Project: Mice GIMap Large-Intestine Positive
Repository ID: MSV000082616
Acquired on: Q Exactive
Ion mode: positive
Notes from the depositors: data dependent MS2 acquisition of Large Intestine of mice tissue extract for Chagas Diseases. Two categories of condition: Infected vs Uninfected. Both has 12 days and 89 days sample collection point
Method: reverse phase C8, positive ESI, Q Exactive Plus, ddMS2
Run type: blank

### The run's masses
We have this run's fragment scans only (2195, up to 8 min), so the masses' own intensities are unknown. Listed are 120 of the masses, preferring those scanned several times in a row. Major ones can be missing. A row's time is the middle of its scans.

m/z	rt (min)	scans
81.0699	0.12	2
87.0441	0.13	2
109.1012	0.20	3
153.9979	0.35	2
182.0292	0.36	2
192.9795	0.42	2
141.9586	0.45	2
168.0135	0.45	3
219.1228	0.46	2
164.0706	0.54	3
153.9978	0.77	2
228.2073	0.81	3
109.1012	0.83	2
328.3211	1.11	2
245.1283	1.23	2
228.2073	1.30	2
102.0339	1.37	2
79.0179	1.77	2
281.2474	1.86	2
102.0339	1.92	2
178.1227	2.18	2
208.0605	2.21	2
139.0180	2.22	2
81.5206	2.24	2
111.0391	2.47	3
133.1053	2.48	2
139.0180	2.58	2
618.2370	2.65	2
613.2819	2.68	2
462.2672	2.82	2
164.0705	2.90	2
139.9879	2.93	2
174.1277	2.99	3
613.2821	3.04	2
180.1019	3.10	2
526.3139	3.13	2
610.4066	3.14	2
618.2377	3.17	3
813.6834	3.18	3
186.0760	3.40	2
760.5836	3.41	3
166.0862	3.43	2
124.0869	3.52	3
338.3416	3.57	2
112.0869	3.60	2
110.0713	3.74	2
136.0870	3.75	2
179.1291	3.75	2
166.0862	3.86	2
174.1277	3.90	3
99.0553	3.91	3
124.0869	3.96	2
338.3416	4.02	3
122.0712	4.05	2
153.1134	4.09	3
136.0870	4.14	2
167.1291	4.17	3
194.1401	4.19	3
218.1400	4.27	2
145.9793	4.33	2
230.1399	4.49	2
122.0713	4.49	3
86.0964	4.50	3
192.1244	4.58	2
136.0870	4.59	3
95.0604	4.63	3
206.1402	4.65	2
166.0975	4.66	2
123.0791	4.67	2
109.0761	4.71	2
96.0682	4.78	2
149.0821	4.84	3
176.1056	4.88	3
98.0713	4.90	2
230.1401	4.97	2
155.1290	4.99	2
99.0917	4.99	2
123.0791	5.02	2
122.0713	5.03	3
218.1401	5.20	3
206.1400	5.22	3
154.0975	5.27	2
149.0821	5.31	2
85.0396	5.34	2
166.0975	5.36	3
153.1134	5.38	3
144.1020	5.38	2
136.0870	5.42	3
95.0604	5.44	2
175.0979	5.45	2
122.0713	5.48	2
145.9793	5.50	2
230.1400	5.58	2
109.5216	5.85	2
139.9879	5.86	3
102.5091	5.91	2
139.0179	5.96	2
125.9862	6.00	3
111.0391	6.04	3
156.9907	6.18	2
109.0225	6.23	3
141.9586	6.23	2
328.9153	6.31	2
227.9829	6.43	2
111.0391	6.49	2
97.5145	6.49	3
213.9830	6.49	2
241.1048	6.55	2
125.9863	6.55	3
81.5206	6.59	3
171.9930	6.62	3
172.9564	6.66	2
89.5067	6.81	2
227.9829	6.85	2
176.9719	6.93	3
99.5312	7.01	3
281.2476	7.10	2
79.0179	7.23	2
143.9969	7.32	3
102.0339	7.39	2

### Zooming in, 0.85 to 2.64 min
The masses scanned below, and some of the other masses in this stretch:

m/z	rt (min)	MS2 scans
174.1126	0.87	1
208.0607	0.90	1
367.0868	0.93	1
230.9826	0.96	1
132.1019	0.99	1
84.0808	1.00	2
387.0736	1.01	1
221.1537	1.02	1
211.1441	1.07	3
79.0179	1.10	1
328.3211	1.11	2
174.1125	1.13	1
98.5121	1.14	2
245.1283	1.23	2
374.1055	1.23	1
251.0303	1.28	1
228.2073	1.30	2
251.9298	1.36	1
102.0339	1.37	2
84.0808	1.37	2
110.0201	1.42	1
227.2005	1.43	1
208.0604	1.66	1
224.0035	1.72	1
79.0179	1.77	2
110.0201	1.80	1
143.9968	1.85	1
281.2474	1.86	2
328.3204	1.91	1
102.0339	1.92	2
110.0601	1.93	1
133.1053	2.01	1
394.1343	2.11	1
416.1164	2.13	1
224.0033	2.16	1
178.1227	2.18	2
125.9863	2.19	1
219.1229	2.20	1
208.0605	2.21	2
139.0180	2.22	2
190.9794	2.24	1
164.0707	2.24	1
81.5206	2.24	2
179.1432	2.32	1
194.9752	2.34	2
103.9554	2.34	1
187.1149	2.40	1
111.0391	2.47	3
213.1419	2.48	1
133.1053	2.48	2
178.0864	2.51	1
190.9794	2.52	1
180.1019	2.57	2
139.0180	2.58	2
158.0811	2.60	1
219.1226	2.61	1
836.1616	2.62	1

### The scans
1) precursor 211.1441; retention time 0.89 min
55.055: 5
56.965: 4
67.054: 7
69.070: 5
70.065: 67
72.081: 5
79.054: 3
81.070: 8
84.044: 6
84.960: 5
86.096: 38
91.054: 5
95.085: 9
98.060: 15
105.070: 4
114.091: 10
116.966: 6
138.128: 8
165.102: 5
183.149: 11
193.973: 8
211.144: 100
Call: C11H18N2O2, [M+H]+: Cyclo(proline-leucine) or an isomer (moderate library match). CC(C)CC1NC(=O)C2CCCN2C1=O. Belongs to Carboxylic acids and derivatives.
Assigned peaks: 70.065 = C4H8N+; 86.096 = C5H12N+; 98.060 = C5H8NO+; 114.091 = C6H12NO+; 138.128 = C9H16N+; 183.149 = C10H19N2O+; 211.144 = C11H19N2O2+ precursor

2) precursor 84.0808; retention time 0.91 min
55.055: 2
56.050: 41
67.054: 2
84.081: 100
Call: Ion formula C5H10N+; adduct and structure open. Confidence 1.00.
Assigned peaks: 55.055 = C4H7+; 56.050 = C3H6N+; 67.054 = C5H7+; 84.081 = C5H10N+ precursor

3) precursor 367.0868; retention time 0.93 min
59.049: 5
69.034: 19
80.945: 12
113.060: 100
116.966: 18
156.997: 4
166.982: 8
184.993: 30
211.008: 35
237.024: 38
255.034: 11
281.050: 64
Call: Fragments with one fitting formula: 113.060 C6H9O2+, 69.034 C4H5O+.

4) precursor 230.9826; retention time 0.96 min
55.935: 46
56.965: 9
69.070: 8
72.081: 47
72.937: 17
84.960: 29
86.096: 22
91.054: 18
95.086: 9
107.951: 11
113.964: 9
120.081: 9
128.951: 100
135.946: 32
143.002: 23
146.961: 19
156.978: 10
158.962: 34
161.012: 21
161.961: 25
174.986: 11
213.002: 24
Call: Reads as inorganic or metal-containing ion. Confidence 0.80.

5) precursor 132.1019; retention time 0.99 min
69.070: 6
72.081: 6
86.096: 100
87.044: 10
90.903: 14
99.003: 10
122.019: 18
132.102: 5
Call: Likely formula C6H13NO2 ([M+H]+, ion C6H14NO2+). Confidence 0.98. Likely class: Carboxylic acids and derivatives.
Candidates for C6H13NO2 [M+H]+, with the chance of each: Leucine, CC(C)CC(N)C(=O)O: 0.15; Isoleucine, CCC(C)C(N)C(=O)O: 0.13; Norleucine, CCCCC(N)C(=O)O: 0.03; not listed: 0.69
Assigned peaks: 69.070 = C5H9+; 72.081 = C4H10N+; 86.096 = C5H12N+; 87.044 = C4H7O2+; 132.102 = C6H14NO2+ precursor

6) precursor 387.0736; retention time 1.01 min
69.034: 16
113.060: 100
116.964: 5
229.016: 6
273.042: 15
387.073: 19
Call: Ranked ion formulas (unconfirmed): C16H19O9S+, score 0.16; C15H16N4NaO5S+, score 0.12. Fragments with one fitting formula: 113.060 C6H9O2+, 69.034 C4H5O+.

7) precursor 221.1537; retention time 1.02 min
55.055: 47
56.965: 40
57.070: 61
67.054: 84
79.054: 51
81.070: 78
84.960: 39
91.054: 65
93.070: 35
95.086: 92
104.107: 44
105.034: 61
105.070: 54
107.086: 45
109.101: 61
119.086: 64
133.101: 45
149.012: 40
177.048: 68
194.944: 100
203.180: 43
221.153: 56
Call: Ion formula C14H21O2+; adduct and structure open. Confidence 1.00.
Assigned peaks: 55.055 = C4H7+; 57.070 = C4H9+; 67.054 = C5H7+; 79.054 = C6H7+; 81.070 = C6H9+; 91.054 = C7H7+; 93.070 = C7H9+; 95.086 = C7H11+; 105.034 = C7H5O+; 105.070 = C8H9+; 107.086 = C8H11+; 109.101 = C8H13+; 119.086 = C9H11+; 133.101 = C10H13+; 221.153 = C14H21O2+ precursor

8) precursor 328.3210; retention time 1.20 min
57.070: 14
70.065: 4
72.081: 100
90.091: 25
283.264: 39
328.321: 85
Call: Likely formula C20H41NO2 ([M+H]+, ion C20H42NO2+). Confidence 0.97. Likely class: Fatty Acyls.
Candidates for C20H41NO2 [M+H]+, with the chance of each: 2-(dimethylamino)ethyl hexadecanoate, CCCCCCCCCCCCCCCC(=O)OCCN(C)C: 0.16; 1-(dimethylamino)ethyl hexadecanoate, CCCCCCCCCCCCCCCC(=O)OC(C)N(C)C: 0.09; not listed: 0.75
Assigned peaks: 57.070 = C4H9+; 70.065 = C4H8N+; 72.081 = C4H10N+; 90.091 = C4H12NO+; 283.264 = C18H35O2+; 328.321 = C20H42NO2+ precursor

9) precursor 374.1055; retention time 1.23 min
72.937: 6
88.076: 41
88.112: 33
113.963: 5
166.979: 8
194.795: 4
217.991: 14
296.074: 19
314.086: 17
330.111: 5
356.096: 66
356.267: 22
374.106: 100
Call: Likely formula C13H21NO10 ([M+Na]+, ion C13H21NNaO10+). Confidence 0.81.
Candidates for C13H21NO10 [M+Na]+, with the chance of each: N-Acetyl-9-O-acetylneuraminic acid, CC(=O)NC1C(O)CC(O)(C(=O)O)OC1C(O)C(O)COC(C)=O: 0.25; CC(=O)NC1C(OC(C)=O)CC(O)(C(=O)O)OC1C(O)C(O)CO: 0.20; 7-O-Acetyl-N-acetylneuraminic acid, CC(=O)NC1C(O)CC(O)(C(=O)O)OC1C(OC(C)=O)C(O)CO: 0.12; CC(=O)NC1C(O)CC(O)(C(=O)O)OC1C(O)C(CO)OC(C)=O: 0.06; not listed: 0.37
Assigned peaks: 88.076 = C4H10NO+; 88.112 = C5H14N+; 217.991 = C4H5NNaO8+; 296.074 = C11H15NNaO7+; 314.086 = C13H16NO8+; 356.096 = C13H19NNaO9+; 374.106 = C13H21NNaO10+ precursor

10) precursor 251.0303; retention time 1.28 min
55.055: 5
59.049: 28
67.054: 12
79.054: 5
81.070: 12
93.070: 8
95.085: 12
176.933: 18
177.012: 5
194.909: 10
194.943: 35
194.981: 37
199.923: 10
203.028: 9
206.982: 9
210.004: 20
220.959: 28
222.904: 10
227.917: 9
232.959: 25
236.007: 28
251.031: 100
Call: Losses from the precursor: CH4S to 203.028. Fragments with one fitting formula: 95.085 C7H11+, 93.070 C7H9+, 81.070 C6H9+, 79.054 C6H7+, 67.054 C5H7+, 59.049 C3H7O+, 55.055 C4H7+.

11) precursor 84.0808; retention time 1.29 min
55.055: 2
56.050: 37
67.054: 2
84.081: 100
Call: Ion formula C5H10N+; adduct and structure open. Confidence 1.00.
Assigned peaks: 55.055 = C4H7+; 56.050 = C3H6N+; 67.054 = C5H7+; 84.081 = C5H10N+ precursor

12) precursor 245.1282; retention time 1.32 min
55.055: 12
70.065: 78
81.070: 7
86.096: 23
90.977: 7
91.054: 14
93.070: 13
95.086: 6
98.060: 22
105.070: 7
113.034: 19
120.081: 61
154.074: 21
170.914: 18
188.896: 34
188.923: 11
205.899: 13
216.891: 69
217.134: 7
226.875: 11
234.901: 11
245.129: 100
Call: Likely formula C14H16N2O2 ([M+H]+, ion C14H17N2O2+). Confidence 0.92. Likely class: Carboxylic acids and derivatives.
Candidates for C14H16N2O2 [M+H]+, with the chance of each: cyclo(L-Phe-D-Pro), O=C1NC(Cc2ccccc2)C(=O)N2CCCC12: 0.22; 6-benzyl-1-prop-2-enylpiperazine-2,5-dione, C=CCN1C(=O)CNC(=O)C1Cc1ccccc1: 0.04; O=C1NC(=O)C(Cc2ccccc2)N2CCCC12: 0.03; not listed: 0.71
Assigned peaks: 55.055 = C4H7+; 70.065 = C4H8N+; 81.070 = C6H9+; 86.096 = C5H12N+; 91.054 = C7H7+; 93.070 = C7H9+; 95.086 = C7H11+; 98.060 = C5H8NO+; 105.070 = C8H9+; 113.034 = C4H5N2O2+; 120.081 = C8H10N+; 154.074 = C7H10N2O2+•; 217.134 = C13H17N2O+; 245.129 = C14H17N2O2+ precursor

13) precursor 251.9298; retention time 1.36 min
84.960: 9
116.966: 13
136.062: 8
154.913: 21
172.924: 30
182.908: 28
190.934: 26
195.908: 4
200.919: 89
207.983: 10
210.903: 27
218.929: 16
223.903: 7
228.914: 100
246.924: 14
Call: Reads as inorganic or metal-containing ion. Confidence 0.80.

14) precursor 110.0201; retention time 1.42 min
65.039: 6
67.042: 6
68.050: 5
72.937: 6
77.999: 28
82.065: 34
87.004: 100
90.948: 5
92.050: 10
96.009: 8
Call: Fragments with one fitting formula: 65.039 C5H5+.

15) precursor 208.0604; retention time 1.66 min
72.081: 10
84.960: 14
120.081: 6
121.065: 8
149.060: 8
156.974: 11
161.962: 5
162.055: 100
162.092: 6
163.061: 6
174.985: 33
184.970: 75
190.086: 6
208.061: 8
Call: Likely formula C10H9NO4 ([M+H]+, ion C10H10NO4+). Much of the strong signal is not assigned to this ion.

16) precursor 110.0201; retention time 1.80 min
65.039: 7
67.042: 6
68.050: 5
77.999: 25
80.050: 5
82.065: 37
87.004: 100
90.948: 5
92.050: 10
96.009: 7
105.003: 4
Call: Fragments with one fitting formula: 65.039 C5H5+.

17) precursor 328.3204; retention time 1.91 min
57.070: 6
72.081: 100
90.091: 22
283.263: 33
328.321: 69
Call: Likely formula C20H41NO2 ([M+H]+, ion C20H42NO2+). Confidence 0.96. Likely class: Fatty Acyls.
Candidates for C20H41NO2 [M+H]+, with the chance of each: 2-(dimethylamino)ethyl hexadecanoate, CCCCCCCCCCCCCCCC(=O)OCCN(C)C: 0.16; 1-(dimethylamino)ethyl hexadecanoate, CCCCCCCCCCCCCCCC(=O)OC(C)N(C)C: 0.09; not listed: 0.75
Assigned peaks: 57.070 = C4H9+; 72.081 = C4H10N+; 90.091 = C4H12NO+; 283.263 = C18H35O2+; 328.321 = C20H42NO2+ precursor

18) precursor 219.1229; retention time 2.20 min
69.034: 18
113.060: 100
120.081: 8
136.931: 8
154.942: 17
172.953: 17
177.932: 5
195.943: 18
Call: Likely formula C10H18O5 ([M+H]+, ion C10H19O5+). Confidence 0.96.
Assigned peaks: 69.034 = C4H5O+; 113.060 = C6H9O2+

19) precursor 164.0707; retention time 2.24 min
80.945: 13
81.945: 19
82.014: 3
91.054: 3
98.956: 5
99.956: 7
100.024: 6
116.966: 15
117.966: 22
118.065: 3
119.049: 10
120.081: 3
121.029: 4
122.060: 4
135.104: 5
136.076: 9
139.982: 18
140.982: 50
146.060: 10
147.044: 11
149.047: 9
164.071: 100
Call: Tentative composition C9H10NO2+. Much of the strong signal is not assigned to this ion.

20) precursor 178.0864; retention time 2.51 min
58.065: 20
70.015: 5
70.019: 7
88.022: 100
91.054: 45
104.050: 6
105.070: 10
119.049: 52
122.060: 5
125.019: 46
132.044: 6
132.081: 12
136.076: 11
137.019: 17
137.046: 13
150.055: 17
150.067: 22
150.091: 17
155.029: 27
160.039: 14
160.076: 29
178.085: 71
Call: Ion formula C10H12NO2+; adduct and structure open. This scan alone may not settle the call.

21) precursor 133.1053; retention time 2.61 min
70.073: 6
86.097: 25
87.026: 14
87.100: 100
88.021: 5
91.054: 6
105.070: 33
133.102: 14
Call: Ion formula C6H14NO2+; adduct and structure open. The selected precursor is its M+1 isotope peak.

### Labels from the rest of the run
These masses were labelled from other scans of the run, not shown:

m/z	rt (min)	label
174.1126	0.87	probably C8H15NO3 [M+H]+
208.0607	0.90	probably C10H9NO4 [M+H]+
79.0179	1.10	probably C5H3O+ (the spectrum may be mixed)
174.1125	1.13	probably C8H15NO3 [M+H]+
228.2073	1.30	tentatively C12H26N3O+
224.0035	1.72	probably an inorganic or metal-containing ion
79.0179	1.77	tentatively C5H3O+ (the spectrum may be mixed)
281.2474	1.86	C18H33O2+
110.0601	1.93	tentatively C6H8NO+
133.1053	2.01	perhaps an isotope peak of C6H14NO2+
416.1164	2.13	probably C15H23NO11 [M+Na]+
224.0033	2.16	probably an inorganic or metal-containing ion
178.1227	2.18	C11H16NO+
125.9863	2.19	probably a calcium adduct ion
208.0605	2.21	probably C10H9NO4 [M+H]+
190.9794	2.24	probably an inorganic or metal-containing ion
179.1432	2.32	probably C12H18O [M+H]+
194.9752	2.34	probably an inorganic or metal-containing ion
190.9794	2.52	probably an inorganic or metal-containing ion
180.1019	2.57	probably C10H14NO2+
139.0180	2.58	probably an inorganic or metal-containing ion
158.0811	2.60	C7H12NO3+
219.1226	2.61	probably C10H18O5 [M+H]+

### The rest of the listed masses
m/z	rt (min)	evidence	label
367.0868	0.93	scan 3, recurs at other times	unknown (perhaps background, or a peak's tail)
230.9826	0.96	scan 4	probably an inorganic or metal-containing ion
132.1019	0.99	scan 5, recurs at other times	probably C6H13NO2 [M+H]+ (perhaps background, or a peak's tail)
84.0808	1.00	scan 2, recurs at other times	C5H10N+ (perhaps background, or a peak's tail)
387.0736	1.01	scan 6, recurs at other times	unknown (perhaps background, or a peak's tail)
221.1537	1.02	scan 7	C14H21O2+
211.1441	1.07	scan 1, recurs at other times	tentatively Cyclo(proline-leucine) or an isomer, C11H18N2O2 [M+H]+ (perhaps background, or a peak's tail)
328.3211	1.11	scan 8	probably C20H41NO2 [M+H]+
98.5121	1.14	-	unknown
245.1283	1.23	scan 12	probably C14H16N2O2 [M+H]+
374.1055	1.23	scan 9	probably C13H21NO10 [M+Na]+
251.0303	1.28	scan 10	unknown
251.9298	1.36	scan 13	probably an inorganic or metal-containing ion
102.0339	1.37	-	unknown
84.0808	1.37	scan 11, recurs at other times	C5H10N+ (perhaps background, or a peak's tail)
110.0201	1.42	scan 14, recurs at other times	unknown (perhaps background, or a peak's tail)
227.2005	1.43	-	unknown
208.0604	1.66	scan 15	probably C10H9NO4 [M+H]+ (the spectrum may be mixed)
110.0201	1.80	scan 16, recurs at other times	unknown (perhaps background, or a peak's tail)
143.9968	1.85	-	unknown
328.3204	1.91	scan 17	probably C20H41NO2 [M+H]+
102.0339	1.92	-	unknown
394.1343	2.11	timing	probably [M+H]+ of the molecule that gives 416.1164 (C15H23NO11)
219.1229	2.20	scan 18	probably C10H18O5 [M+H]+
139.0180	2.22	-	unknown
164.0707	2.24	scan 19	tentatively C9H10NO2+ (the spectrum may be mixed)
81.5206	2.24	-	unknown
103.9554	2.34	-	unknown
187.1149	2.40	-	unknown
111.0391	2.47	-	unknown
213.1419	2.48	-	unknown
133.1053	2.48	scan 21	perhaps an isotope peak of C6H14NO2+
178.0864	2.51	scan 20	probably C10H12NO2+
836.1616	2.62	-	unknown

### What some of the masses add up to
- At 2.13 min, 2 masses probably come from one molecule, C15H23NO11: 416.1164 [M+Na]+ and 394.1343 [M+H]+.